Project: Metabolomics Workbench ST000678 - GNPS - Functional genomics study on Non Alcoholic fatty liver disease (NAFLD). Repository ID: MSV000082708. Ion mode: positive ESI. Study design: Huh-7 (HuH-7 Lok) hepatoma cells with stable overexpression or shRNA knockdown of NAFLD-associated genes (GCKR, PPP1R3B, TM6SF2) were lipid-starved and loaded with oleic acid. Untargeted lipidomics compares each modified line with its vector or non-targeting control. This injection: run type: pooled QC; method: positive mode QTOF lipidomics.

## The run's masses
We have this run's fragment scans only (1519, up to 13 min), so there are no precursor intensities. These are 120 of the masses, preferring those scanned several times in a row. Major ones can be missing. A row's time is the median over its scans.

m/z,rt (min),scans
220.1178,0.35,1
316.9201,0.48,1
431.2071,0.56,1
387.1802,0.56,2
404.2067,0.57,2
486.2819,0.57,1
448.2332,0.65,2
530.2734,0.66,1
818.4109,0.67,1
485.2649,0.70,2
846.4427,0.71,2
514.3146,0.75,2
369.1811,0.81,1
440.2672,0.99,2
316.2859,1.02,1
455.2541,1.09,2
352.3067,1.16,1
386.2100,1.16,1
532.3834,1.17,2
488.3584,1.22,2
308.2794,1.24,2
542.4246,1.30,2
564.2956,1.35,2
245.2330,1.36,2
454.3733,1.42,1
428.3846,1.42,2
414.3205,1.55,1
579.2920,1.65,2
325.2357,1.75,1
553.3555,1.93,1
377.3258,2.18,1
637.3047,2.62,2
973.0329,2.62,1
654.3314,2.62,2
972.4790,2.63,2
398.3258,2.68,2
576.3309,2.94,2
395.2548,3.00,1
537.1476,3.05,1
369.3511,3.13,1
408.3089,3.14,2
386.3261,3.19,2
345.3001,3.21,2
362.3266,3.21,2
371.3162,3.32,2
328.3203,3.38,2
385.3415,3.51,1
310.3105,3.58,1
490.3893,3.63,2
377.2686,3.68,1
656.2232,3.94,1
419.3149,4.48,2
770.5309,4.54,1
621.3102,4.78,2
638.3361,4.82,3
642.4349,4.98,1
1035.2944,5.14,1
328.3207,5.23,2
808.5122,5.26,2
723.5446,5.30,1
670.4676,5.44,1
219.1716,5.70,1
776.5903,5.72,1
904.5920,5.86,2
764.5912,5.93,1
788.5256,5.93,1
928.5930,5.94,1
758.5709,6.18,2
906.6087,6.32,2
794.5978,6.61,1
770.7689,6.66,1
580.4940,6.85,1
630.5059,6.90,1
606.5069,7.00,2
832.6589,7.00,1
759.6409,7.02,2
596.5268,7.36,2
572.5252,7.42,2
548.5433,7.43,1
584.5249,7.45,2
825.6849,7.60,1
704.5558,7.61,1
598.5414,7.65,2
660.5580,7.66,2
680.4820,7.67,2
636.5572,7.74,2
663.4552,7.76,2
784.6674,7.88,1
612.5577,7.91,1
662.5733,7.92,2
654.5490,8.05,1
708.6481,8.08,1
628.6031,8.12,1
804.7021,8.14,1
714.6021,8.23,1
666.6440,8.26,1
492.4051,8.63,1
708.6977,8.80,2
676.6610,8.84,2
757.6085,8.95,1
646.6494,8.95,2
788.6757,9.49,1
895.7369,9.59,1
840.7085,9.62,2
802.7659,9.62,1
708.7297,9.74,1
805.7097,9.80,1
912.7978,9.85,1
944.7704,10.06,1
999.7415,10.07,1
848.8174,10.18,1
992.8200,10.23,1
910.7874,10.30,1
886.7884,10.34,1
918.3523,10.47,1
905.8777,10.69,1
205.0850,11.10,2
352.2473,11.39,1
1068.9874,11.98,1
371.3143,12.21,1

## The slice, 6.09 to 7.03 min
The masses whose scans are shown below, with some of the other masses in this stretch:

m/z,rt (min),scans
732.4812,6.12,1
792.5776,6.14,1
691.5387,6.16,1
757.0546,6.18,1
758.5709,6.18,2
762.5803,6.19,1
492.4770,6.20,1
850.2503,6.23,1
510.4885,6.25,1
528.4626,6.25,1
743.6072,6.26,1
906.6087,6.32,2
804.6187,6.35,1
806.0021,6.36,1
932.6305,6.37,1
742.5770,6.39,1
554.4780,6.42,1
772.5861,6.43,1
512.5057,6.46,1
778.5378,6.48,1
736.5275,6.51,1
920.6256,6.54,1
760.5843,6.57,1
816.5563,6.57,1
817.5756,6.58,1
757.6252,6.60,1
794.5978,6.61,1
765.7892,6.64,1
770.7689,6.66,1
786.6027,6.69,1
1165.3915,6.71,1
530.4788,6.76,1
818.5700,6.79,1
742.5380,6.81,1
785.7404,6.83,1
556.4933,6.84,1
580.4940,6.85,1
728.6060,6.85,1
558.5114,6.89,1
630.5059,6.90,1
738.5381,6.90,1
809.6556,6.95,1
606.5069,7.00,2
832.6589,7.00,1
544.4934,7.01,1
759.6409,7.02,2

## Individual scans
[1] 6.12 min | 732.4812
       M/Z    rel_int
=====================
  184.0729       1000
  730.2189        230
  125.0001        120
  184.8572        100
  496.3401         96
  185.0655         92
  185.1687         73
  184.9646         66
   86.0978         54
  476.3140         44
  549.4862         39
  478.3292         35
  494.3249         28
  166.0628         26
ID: C38H71NO10P+; most likely C38H70NO10P as [M+H]+. No structure assigned. Estimated probability 0.74. Likely class: Glycerophospholipids.
Peak formulas, by exact mass:
  125.0001 = C2H6O4P+
  184.0729 = C5H15NO4P+
  185.0655 = C5H13O7+
  476.3140 = C24H47NO6P+
  496.3401 = C24H51NO7P+

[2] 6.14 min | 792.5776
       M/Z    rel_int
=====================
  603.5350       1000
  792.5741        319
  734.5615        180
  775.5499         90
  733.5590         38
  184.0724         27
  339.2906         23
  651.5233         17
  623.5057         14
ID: Lipid: PG 36:2 (C42H79O10P, [M+NH4]+). Sum composition; the individual chains are not resolved.
Peak formulas, by exact mass:
  603.5350 = C39H71O4+
  775.5499 = C42H80O10P+ loss of NH3
  792.5741 = C42H83NO10P+ (precursor)

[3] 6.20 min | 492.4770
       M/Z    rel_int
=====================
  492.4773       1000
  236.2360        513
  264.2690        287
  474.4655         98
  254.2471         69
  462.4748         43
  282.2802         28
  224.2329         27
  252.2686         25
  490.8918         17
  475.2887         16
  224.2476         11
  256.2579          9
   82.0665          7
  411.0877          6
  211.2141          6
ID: Composition C32H62NO2+; not identified further. Estimated probability 1.00. Likely class: Sphingolipids.
Peak formulas, by exact mass:
  236.2360 = C16H30N+
  252.2686 = C17H34N+
  254.2471 = C16H32NO+
  264.2690 = C18H34N+
  282.2802 = C18H36NO+
  474.4655 = C32H60NO+ loss of H2O
  492.4773 = C32H62NO2+ (precursor)

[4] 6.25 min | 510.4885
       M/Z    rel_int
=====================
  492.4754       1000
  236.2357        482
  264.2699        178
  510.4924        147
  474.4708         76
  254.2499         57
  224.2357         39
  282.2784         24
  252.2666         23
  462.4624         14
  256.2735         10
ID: A weak lead: Cer 32:1;O2, C32H63NO3, [M+H]+. Estimated probability 0.65.
Peak formulas, by exact mass:
  236.2357 = C16H30N+
  264.2699 = C18H34N+
  492.4754 = C32H62NO2+ loss of H2O
  510.4924 = C32H64NO3+ (precursor)

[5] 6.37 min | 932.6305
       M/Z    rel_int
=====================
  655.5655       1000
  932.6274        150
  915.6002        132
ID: C49H91NO13P+; most likely C49H87O13P as [M+NH4]+. No structure assigned. Estimated probability 1.00. Likely class: Glycerophospholipids.
Peak formulas, by exact mass:
  655.5655 = C43H75O4+
  915.6002 = C49H88O13P+ loss of NH3
  932.6274 = C49H91NO13P+ (precursor)

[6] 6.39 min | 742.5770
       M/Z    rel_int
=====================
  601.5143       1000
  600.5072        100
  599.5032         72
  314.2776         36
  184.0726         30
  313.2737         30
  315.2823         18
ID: A weak lead: PC O-34:3, C42H80NO7P, [M+H]+. A better scan would help confirm this. Estimated probability 0.62.
Peak formulas, by exact mass:
  599.5032 = C39H67O4+
  600.5072 = C35H71NO4P+

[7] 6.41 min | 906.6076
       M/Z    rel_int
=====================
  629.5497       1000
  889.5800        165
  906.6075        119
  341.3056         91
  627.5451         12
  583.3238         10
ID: phosphatidylinositol; PI 38:3; C47H85O13P; [M+NH4]+.
Peak formulas, by exact mass:
  341.3056 = C21H41O3+
  629.5497 = C41H73O4+
  889.5800 = C47H86O13P+ loss of NH3
  906.6075 = C47H89NO13P+ (precursor)

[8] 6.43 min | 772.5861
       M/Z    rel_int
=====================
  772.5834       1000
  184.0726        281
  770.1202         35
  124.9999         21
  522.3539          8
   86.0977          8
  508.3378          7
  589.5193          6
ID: Composition C43H83NO8P+; not identified further. Estimated probability 1.00. Likely class: Glycerophospholipids.
Peak formulas, by exact mass:
  124.9999 = C2H6O4P+
  184.0726 = C5H15NO4P+
  772.5834 = C43H83NO8P+ (precursor)

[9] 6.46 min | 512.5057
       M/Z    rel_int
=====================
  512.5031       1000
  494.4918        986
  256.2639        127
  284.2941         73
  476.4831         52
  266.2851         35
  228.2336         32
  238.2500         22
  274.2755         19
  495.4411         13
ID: [M+H]+ of Cer 32:0;O2, C32H65NO3. Estimated probability 0.97.
Peak formulas, by exact mass:
  256.2639 = C16H34NO+
  284.2941 = C18H38NO+
  476.4831 = C32H62NO+ loss of 2 H2O
  494.4918 = C32H64NO2+ loss of H2O
  512.5031 = C32H66NO3+ (precursor)

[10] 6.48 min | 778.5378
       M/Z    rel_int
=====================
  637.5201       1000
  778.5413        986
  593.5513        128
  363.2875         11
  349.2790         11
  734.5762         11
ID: PE 39:6, C44H76NO8P, [M+H]+; phosphatidylethanolamine by its class-specific fragments. Only the total of carbons and double bonds is known.
Peak formulas, by exact mass:
  593.5513 = C38H73O4+
  637.5201 = C42H69O4+
  778.5413 = C44H77NO8P+ (precursor)

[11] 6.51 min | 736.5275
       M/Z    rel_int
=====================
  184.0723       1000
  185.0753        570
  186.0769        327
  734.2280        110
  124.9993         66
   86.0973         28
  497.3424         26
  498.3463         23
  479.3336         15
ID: Lipid: PC O-34:6 (C42H74NO7P, [M+H]+).
Peak formulas, by exact mass:
  124.9993 = C2H6O4P+
  184.0723 = C5H15NO4P+

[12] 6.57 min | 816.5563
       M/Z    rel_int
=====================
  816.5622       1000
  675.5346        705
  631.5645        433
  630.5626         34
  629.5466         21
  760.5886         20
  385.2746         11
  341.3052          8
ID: phosphatidylethanolamine; PE 42:8; C47H78NO8P; [M+H]+.
Peak formulas, by exact mass:
  631.5645 = C41H75O4+
  675.5346 = C45H71O4+
  816.5622 = C47H79NO8P+ (precursor)

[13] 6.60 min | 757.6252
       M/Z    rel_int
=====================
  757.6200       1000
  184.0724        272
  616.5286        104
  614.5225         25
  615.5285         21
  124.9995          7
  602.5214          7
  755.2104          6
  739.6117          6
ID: SM 38:2;O2, C43H85N2O6P, [M+H]+; sphingomyelin by its class-specific fragments. Only the total of carbons and double bonds is known.
Peak formulas, by exact mass:
  184.0724 = C5H15NO4P+
  757.6200 = C43H86N2O6P+ (precursor)

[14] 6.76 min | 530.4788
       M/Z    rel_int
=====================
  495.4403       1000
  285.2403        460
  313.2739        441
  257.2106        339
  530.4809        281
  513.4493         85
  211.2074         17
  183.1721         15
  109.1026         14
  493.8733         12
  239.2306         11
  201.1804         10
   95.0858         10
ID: Lipid: DG 28:0 (C31H60O5, [M+NH4]+).
Peak formulas, by exact mass:
  257.2106 = C15H29O3+
  285.2403 = C17H33O3+
  313.2739 = C19H37O3+
  495.4403 = C31H59O4+ loss of H2O + NH3
  513.4493 = C31H61O5+ loss of NH3
  530.4809 = C31H64NO5+ (precursor)

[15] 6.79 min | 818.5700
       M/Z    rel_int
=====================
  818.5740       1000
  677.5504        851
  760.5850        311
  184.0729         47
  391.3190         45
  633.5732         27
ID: Composition C47H81NO8P+; not identified further. Estimated probability 0.96. Likely class: Glycerophospholipids.
Peak formulas, by exact mass:
  184.0729 = C5H15NO4P+
  391.3190 = C25H43O3+
  677.5504 = C45H73O4+
  818.5740 = C47H81NO8P+ (precursor)

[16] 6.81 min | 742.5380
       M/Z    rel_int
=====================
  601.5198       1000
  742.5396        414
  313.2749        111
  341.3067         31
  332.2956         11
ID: Composition C41H77NO8P+; not identified further. Estimated probability 0.92. Likely class: Glycerophospholipids.
Peak formulas, by exact mass:
  313.2749 = C19H37O3+
  601.5198 = C39H69O4+
  742.5396 = C41H77NO8P+ (precursor)

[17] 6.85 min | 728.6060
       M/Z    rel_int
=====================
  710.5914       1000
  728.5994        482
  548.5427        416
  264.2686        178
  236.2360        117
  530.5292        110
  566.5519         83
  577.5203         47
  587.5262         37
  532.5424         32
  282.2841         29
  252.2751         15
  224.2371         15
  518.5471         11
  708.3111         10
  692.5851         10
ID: C42H82NO8+; most likely C42H81NO8 as [M+H]+. No structure assigned. Estimated probability 0.99. Likely class: Sphingolipids.
Peak formulas, by exact mass:
  236.2360 = C16H30N+
  264.2686 = C18H34N+
  530.5292 = C36H68NO+
  548.5427 = C36H70NO2+
  566.5519 = C36H72NO3+
  577.5203 = C37H69O4+
  710.5914 = C42H80NO7+ loss of H2O
  728.5994 = C42H82NO8+ (precursor)

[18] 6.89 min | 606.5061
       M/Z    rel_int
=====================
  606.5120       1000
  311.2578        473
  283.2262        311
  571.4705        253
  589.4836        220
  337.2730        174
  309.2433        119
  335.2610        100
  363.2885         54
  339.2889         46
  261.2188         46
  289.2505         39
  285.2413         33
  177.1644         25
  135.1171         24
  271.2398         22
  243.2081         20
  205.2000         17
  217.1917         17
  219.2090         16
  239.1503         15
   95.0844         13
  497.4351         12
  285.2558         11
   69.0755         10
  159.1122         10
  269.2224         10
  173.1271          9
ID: [M+NH4]+ of DG 34:4, C37H64O5 (rule-based lipid annotation). Only the total of carbons and double bonds is known.
Peak formulas, by exact mass:
  135.1171 = C10H15+
  177.1644 = C13H21+
  271.2398 = C20H31+
  283.2262 = C17H31O3+
  285.2413 = C17H33O3+
  289.2505 = C20H33O+
  309.2433 = C19H33O3+
  311.2578 = C19H35O3+
  337.2730 = C21H37O3+
  339.2889 = C21H39O3+
  363.2885 = C23H39O3+
  571.4705 = C37H63O4+ loss of H2O + NH3
  589.4836 = C37H65O5+ loss of NH3
  606.5120 = C37H68NO5+ (precursor)

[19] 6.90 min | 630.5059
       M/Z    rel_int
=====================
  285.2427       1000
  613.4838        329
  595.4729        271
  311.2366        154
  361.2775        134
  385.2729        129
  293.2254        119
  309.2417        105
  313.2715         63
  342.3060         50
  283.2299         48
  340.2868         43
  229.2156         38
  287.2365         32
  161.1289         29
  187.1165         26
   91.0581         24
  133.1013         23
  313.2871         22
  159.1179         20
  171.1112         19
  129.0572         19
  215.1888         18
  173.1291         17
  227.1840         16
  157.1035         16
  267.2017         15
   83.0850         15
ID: Fragments are those of a diacylglycerol. Mass fits DG 36:6, C39H64O5, as [M+NH4]+. Sum composition; the individual chains are not resolved.
Peak formulas, by exact mass:
  285.2427 = C17H33O3+
  293.2254 = C22H29+
  309.2417 = C19H33O3+
  311.2366 = C22H31O+
  313.2715 = C19H37O3+
  340.2868 = C20H38NO3+
  385.2729 = C25H37O3+
  595.4729 = C39H63O4+ loss of H2O + NH3
  613.4838 = C39H65O5+ loss of NH3

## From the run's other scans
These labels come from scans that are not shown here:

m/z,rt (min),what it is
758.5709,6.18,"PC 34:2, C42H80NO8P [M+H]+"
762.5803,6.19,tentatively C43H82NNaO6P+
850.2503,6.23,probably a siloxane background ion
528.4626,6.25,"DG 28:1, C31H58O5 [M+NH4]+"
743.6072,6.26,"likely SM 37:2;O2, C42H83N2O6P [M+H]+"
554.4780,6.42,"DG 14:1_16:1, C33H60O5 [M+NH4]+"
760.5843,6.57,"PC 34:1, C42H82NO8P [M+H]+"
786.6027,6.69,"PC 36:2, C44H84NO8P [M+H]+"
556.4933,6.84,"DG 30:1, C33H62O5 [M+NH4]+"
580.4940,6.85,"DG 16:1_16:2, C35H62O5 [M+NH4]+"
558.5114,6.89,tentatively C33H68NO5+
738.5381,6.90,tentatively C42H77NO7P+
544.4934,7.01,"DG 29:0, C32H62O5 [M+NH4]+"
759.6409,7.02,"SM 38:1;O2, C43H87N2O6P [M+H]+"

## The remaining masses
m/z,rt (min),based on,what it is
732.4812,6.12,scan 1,probably C38H70NO10P [M+H]+
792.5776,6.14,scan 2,"PG 36:2 or its isomer BMP, C42H79O10P [M+NH4]+"
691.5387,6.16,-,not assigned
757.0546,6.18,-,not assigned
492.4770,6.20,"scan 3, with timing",probably [M+H-H2O]+ of the molecule that gives 510.4885 (tentatively Cer 32:1;O2)
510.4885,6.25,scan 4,"tentatively Cer 32:1;O2, C32H63NO3 [M+H]+"
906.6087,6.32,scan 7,"PI 38:3, C47H85O13P [M+NH4]+"
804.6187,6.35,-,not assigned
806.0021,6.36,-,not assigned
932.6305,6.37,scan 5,probably C49H87O13P [M+NH4]+
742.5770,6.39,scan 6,"tentatively PC O-34:3, C42H80NO7P [M+H]+"
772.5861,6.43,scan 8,C43H83NO8P+
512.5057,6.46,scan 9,"Cer 32:0;O2, C32H65NO3 [M+H]+"
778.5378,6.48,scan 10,"PE 39:6, C44H76NO8P [M+H]+"
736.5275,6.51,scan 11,"PC O-34:6, C42H74NO7P [M+H]+"
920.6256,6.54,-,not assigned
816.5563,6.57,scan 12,"PE 42:8, C47H78NO8P [M+H]+"
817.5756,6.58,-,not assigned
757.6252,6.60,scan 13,"SM 38:2;O2, C43H85N2O6P [M+H]+"
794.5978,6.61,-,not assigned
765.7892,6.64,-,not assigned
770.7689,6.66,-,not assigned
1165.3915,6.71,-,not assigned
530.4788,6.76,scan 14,"DG 28:0, C31H60O5 [M+NH4]+"
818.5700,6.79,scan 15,C47H81NO8P+
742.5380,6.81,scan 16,C41H77NO8P+
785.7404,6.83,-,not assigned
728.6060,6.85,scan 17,probably C42H81NO8 [M+H]+
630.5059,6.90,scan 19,"DG 36:6, C39H64O5 [M+NH4]+"
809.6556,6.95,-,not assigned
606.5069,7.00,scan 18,"DG 34:4, C37H64O5 [M+NH4]+"
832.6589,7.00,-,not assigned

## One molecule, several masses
- At 6.25 min, 2 masses probably come from one molecule, tentatively Cer 32:1;O2 (C32H63NO3): 510.4885 [M+H]+ and 492.4770 [M+H-H2O]+.